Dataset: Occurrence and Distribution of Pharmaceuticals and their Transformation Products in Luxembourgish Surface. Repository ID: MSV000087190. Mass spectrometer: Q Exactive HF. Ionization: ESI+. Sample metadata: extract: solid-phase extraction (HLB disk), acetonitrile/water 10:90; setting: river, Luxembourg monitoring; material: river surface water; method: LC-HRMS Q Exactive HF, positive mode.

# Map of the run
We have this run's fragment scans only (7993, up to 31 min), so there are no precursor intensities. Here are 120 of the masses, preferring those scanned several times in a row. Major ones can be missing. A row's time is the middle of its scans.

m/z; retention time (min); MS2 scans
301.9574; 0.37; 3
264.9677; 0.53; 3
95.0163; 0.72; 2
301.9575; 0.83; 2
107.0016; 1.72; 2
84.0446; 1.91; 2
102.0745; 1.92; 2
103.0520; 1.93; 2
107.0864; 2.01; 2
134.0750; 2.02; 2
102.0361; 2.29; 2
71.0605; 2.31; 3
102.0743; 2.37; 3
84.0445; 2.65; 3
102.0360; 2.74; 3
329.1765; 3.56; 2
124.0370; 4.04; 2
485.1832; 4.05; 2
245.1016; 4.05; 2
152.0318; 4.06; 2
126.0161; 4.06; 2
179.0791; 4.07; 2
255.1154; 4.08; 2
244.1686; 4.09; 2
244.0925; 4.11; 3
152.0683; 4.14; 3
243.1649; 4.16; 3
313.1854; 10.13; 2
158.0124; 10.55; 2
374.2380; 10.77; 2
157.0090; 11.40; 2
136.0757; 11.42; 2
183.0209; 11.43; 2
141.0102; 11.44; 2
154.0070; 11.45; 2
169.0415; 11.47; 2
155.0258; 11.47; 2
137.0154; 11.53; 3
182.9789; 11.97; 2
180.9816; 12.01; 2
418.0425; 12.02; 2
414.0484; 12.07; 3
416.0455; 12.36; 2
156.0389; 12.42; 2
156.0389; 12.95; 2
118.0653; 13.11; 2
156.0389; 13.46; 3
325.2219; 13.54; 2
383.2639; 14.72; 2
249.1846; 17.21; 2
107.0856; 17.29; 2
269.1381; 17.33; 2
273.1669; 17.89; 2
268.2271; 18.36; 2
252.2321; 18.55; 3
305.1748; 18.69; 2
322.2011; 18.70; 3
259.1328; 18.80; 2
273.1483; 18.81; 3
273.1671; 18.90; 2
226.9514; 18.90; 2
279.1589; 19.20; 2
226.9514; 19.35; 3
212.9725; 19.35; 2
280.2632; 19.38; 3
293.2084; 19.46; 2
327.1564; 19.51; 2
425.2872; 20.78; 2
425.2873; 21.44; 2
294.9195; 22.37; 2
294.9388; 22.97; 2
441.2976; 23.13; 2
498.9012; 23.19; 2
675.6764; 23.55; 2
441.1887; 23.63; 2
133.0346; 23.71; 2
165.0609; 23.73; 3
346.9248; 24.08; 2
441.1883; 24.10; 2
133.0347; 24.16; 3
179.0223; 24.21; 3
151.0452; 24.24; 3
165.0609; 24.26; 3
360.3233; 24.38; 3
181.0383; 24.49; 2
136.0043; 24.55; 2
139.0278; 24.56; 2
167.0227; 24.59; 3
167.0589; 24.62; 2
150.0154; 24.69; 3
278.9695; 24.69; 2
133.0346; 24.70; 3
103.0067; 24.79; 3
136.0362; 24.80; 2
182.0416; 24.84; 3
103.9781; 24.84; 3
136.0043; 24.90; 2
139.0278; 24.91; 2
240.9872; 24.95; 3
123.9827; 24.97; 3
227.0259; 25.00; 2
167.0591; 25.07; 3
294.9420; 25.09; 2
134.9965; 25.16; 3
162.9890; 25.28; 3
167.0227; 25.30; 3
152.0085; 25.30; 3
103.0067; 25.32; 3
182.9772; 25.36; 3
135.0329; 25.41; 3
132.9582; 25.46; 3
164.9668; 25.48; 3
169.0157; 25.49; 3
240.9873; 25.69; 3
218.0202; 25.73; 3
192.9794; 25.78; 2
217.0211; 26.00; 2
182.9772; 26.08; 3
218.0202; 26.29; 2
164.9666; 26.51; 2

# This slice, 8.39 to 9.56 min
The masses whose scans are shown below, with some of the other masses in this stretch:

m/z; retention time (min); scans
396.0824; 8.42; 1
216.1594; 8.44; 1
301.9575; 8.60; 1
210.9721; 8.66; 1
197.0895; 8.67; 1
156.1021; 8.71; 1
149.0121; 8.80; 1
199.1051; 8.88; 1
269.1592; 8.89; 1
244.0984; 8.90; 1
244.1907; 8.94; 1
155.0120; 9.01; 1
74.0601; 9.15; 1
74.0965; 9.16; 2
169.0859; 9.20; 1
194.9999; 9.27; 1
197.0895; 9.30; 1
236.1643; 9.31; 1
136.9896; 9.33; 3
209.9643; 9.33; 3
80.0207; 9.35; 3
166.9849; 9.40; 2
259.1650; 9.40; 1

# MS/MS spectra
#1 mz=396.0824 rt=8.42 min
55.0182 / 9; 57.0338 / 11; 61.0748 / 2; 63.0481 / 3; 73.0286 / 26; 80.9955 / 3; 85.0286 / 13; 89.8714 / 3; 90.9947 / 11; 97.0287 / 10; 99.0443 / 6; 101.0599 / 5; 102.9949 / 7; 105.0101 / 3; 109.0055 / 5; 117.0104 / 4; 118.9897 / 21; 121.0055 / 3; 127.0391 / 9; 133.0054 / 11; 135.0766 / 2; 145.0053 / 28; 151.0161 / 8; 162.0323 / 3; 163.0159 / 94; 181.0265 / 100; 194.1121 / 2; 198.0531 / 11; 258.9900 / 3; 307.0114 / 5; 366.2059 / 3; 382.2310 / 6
Ion C12H24Cl2NO9+, likely [M+NH4]+ of C12H20Cl2O9; structure open.
Candidates for C12H20Cl2O9 [M+NH4]+, with the chance of each:
OCC1OC(CCl)(OC2OC(CO)C(Cl)C(O)C2O)C(O)C1O 0.17
OCC1OC(OC2(CO)OC(CCl)C(O)C2O)C(O)C(O)C1Cl 0.12
OCC1OC(OC2(CCl)OC(CO)C(O)C2O)C(Cl)C(O)C1O 0.09
OCC1OC(CCl)(OC2OC(CCl)C(O)C(O)C2O)C(O)C1O 0.08
OCC1OC(OC2(CCl)OC(CO)C(O)C2O)C(O)C(Cl)C1O (in silico) 0.03
not listed 0.51
Peak formulas, by exact mass:
m/z 198.0531 C6H13ClNO4+ (loss of C6H11ClO5)
m/z 181.0265 C6H10ClO4+
m/z 163.0159 C6H8ClO3+
m/z 151.0161 C5H8ClO3+
m/z 145.0053 C6H6ClO2+
m/z 133.0054 C5H6ClO2+
m/z 127.0391 C6H7O3+
m/z 118.9897 C4H4ClO2+
m/z 109.0055 C3H6ClO2+
m/z 102.9949 C4H4ClO+
m/z 101.0599 C5H9O2+
m/z 99.0443 C5H7O2+
m/z 97.0287 C5H5O2+
m/z 90.9947 C3H4ClO+
m/z 85.0286 C4H5O2+
m/z 73.0286 C3H5O2+
m/z 57.0338 C3H5O+
m/z 55.0182 C3H3O+

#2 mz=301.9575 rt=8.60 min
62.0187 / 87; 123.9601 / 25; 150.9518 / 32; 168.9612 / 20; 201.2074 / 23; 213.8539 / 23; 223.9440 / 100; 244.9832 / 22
Reads as inorganic or metal-containing ion.

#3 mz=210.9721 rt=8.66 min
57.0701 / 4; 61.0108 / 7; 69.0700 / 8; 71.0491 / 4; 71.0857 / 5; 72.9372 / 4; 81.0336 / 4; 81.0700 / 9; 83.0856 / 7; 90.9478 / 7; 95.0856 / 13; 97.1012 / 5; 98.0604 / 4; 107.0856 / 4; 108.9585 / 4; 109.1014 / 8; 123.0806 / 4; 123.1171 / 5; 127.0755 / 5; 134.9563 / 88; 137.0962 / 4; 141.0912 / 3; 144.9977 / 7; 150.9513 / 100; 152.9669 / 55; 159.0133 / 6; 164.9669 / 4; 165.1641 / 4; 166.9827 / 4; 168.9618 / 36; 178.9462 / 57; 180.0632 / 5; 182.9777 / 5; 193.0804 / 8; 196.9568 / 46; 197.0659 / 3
Reads as inorganic or metal-containing ion.

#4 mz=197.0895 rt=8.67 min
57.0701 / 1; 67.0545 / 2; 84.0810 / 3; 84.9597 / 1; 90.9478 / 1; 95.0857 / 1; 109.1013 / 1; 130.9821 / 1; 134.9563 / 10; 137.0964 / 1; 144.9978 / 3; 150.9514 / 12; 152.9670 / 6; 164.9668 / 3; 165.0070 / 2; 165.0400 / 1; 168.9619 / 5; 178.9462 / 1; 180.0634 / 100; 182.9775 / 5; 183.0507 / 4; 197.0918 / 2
Ion formula probably C7H12F3N2O+. Possibly formed in the source.
Peak formulas, by exact mass:
m/z 197.0918 C7H12F3N2O+ precursor
m/z 180.0634 C7H9F3NO+ (loss of NH3)

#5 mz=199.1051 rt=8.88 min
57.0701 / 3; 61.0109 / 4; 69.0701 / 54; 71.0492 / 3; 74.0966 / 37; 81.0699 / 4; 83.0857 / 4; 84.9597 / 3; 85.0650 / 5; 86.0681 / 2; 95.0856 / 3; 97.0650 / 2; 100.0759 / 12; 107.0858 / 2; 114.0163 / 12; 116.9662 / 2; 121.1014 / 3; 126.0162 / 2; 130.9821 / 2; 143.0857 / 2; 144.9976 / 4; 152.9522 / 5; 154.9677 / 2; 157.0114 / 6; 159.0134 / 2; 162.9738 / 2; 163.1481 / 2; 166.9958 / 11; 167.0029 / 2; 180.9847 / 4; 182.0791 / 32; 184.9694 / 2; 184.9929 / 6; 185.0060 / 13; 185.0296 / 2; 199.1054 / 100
Ranked ion formulas (unconfirmed): C7H16N2NaO3+ 0.32. Precursor loses NH3 to 182.0791. Low-mass fragments fit 100.0759 C5H10NO+, 85.0650 C5H9O+, 74.0966 C4H12N+, 71.0492 C4H7O+, 69.0701 C5H9+, 57.0701 C4H9+.

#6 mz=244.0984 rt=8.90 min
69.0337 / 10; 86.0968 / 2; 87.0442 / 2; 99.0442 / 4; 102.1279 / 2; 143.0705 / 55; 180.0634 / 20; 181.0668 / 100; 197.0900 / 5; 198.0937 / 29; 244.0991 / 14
Tentatively N(6)-trifluoroacetyl-lysine, NC(CCCCNC(=O)C(F)(F)F)C(=O)O (C8H13F3N2O3, [M+H]+). Class: Carboxylic acids and derivatives. What was isolated is the M+1 isotope of that ion.

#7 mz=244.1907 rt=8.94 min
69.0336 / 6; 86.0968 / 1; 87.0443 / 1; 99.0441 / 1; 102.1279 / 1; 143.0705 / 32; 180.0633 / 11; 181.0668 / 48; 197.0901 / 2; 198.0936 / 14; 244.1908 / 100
Ion formula probably C13H26NO3+. A better scan would help confirm this.

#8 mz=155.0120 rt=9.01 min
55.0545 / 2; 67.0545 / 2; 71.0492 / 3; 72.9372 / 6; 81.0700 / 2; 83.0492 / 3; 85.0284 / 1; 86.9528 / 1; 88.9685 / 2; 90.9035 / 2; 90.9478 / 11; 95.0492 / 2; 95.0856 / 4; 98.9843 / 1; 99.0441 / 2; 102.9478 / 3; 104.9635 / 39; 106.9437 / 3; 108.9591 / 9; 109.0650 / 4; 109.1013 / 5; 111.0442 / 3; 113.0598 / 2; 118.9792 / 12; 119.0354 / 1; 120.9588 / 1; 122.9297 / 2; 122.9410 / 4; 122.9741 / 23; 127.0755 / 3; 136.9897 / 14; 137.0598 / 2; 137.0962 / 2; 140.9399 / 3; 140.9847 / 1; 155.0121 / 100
Likely iron adduct ion: FeCH11N2O3+.

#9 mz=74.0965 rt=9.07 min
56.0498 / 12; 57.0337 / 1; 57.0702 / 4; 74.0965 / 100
Ion formula probably C4H12N+.

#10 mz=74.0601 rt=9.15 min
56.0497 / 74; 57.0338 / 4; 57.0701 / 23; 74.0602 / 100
Ion C3H8NO+, likely [M+H]+ of C3H7NO; structure open.
Candidates for C3H7NO [M+H]+, with the chance of each:
Aminoacetone, CC(=O)CN 0.28
not listed 0.72
Peak formulas, by exact mass:
m/z 74.0602 C3H8NO+ precursor
m/z 57.0338 C3H5O+ (loss of NH3)
m/z 56.0497 C3H6N+ (loss of H2O)

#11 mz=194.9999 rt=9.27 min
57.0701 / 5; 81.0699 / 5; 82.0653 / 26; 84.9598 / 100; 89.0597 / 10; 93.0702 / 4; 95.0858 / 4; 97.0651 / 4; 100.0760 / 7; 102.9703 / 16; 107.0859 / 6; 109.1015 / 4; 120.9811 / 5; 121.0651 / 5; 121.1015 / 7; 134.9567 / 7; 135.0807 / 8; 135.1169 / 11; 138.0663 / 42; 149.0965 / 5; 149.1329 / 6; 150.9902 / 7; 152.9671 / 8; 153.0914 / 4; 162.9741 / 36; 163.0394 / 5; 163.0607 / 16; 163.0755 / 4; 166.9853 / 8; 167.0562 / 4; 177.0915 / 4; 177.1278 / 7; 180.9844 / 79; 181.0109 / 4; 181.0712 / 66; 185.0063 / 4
Reads as inorganic or metal-containing ion.

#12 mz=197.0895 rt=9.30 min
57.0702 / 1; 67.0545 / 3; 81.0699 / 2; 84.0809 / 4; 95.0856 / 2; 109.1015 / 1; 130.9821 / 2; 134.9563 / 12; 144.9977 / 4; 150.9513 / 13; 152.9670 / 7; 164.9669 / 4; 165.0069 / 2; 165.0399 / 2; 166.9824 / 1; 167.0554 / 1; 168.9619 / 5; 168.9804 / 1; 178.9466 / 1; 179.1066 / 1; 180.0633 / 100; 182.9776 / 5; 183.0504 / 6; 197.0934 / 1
Ion formula probably C7H12F3N2O+. Possibly formed in the source.
Peak formulas, by exact mass:
m/z 180.0633 C7H9F3NO+ (loss of NH3)

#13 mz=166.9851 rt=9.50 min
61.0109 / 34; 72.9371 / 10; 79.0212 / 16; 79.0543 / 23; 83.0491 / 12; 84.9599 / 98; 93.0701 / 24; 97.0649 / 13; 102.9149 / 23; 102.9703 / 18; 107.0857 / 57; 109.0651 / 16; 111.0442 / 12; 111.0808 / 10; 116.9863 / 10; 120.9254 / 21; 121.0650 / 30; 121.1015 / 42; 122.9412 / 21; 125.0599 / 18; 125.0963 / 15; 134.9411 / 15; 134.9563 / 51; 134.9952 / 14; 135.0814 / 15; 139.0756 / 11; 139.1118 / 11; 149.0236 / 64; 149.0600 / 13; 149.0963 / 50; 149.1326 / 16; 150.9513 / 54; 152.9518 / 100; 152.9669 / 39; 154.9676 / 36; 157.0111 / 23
Reads as inorganic or metal-containing ion. A better scan would help confirm this.

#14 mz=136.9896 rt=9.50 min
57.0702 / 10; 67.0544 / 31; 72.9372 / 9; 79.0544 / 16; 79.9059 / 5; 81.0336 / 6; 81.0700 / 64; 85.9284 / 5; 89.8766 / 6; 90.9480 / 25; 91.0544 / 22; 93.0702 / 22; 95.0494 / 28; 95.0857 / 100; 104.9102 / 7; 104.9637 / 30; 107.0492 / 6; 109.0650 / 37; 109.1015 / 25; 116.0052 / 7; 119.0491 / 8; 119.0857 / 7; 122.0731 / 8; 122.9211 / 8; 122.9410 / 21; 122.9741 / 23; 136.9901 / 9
Precursor loses CH4O to 104.9637, C2H6O to 90.9480.

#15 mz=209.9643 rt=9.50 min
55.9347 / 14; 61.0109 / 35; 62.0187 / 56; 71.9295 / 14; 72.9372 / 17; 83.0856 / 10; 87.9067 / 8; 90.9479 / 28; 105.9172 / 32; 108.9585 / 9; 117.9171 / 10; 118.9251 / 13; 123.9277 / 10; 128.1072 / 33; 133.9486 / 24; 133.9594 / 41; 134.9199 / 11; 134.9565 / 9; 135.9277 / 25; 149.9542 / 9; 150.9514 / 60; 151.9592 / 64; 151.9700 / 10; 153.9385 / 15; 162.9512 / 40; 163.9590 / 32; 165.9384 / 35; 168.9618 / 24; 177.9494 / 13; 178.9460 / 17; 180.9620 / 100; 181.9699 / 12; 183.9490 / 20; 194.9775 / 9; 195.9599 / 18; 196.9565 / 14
Reads as inorganic or metal-containing ion.

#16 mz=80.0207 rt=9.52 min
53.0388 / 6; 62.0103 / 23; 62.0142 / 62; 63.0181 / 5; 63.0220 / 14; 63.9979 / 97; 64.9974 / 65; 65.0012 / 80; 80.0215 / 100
Precursor loses H2O to 62.0103.

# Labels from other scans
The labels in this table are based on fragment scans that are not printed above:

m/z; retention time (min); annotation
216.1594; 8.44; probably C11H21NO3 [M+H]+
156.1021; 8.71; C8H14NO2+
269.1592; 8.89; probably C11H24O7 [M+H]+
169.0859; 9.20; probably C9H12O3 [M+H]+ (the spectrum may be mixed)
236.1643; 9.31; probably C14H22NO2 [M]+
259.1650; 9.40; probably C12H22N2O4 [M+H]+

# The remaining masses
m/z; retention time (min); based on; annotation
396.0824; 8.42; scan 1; probably C12H20Cl2O9 [M+NH4]+
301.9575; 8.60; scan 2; probably an inorganic or metal-containing ion
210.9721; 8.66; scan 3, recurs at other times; probably an inorganic or metal-containing ion (perhaps background, or a peak's tail)
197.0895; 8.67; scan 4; tentatively C7H12F3N2O+
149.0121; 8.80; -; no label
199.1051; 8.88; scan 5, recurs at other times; no label (perhaps background, or a peak's tail)
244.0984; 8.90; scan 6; perhaps an isotope peak of C8H14F3N2O3+
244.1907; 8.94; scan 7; tentatively C13H26NO3+
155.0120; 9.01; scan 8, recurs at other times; probably an iron adduct ion (perhaps background, or a peak's tail)
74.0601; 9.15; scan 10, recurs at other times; probably C3H7NO [M+H]+ (perhaps background, or a peak's tail)
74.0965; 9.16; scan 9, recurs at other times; tentatively C4H12N+ (perhaps background, or a peak's tail)
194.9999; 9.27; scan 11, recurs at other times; probably an inorganic or metal-containing ion (perhaps background, or a peak's tail)
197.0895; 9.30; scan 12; tentatively C7H12F3N2O+
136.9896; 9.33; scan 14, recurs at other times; no label (perhaps background, or a peak's tail)
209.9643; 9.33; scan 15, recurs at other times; probably an inorganic or metal-containing ion (perhaps background, or a peak's tail)
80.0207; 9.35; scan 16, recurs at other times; no label (perhaps background, or a peak's tail)
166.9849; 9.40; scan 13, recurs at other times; probably an inorganic or metal-containing ion (perhaps background, or a peak's tail)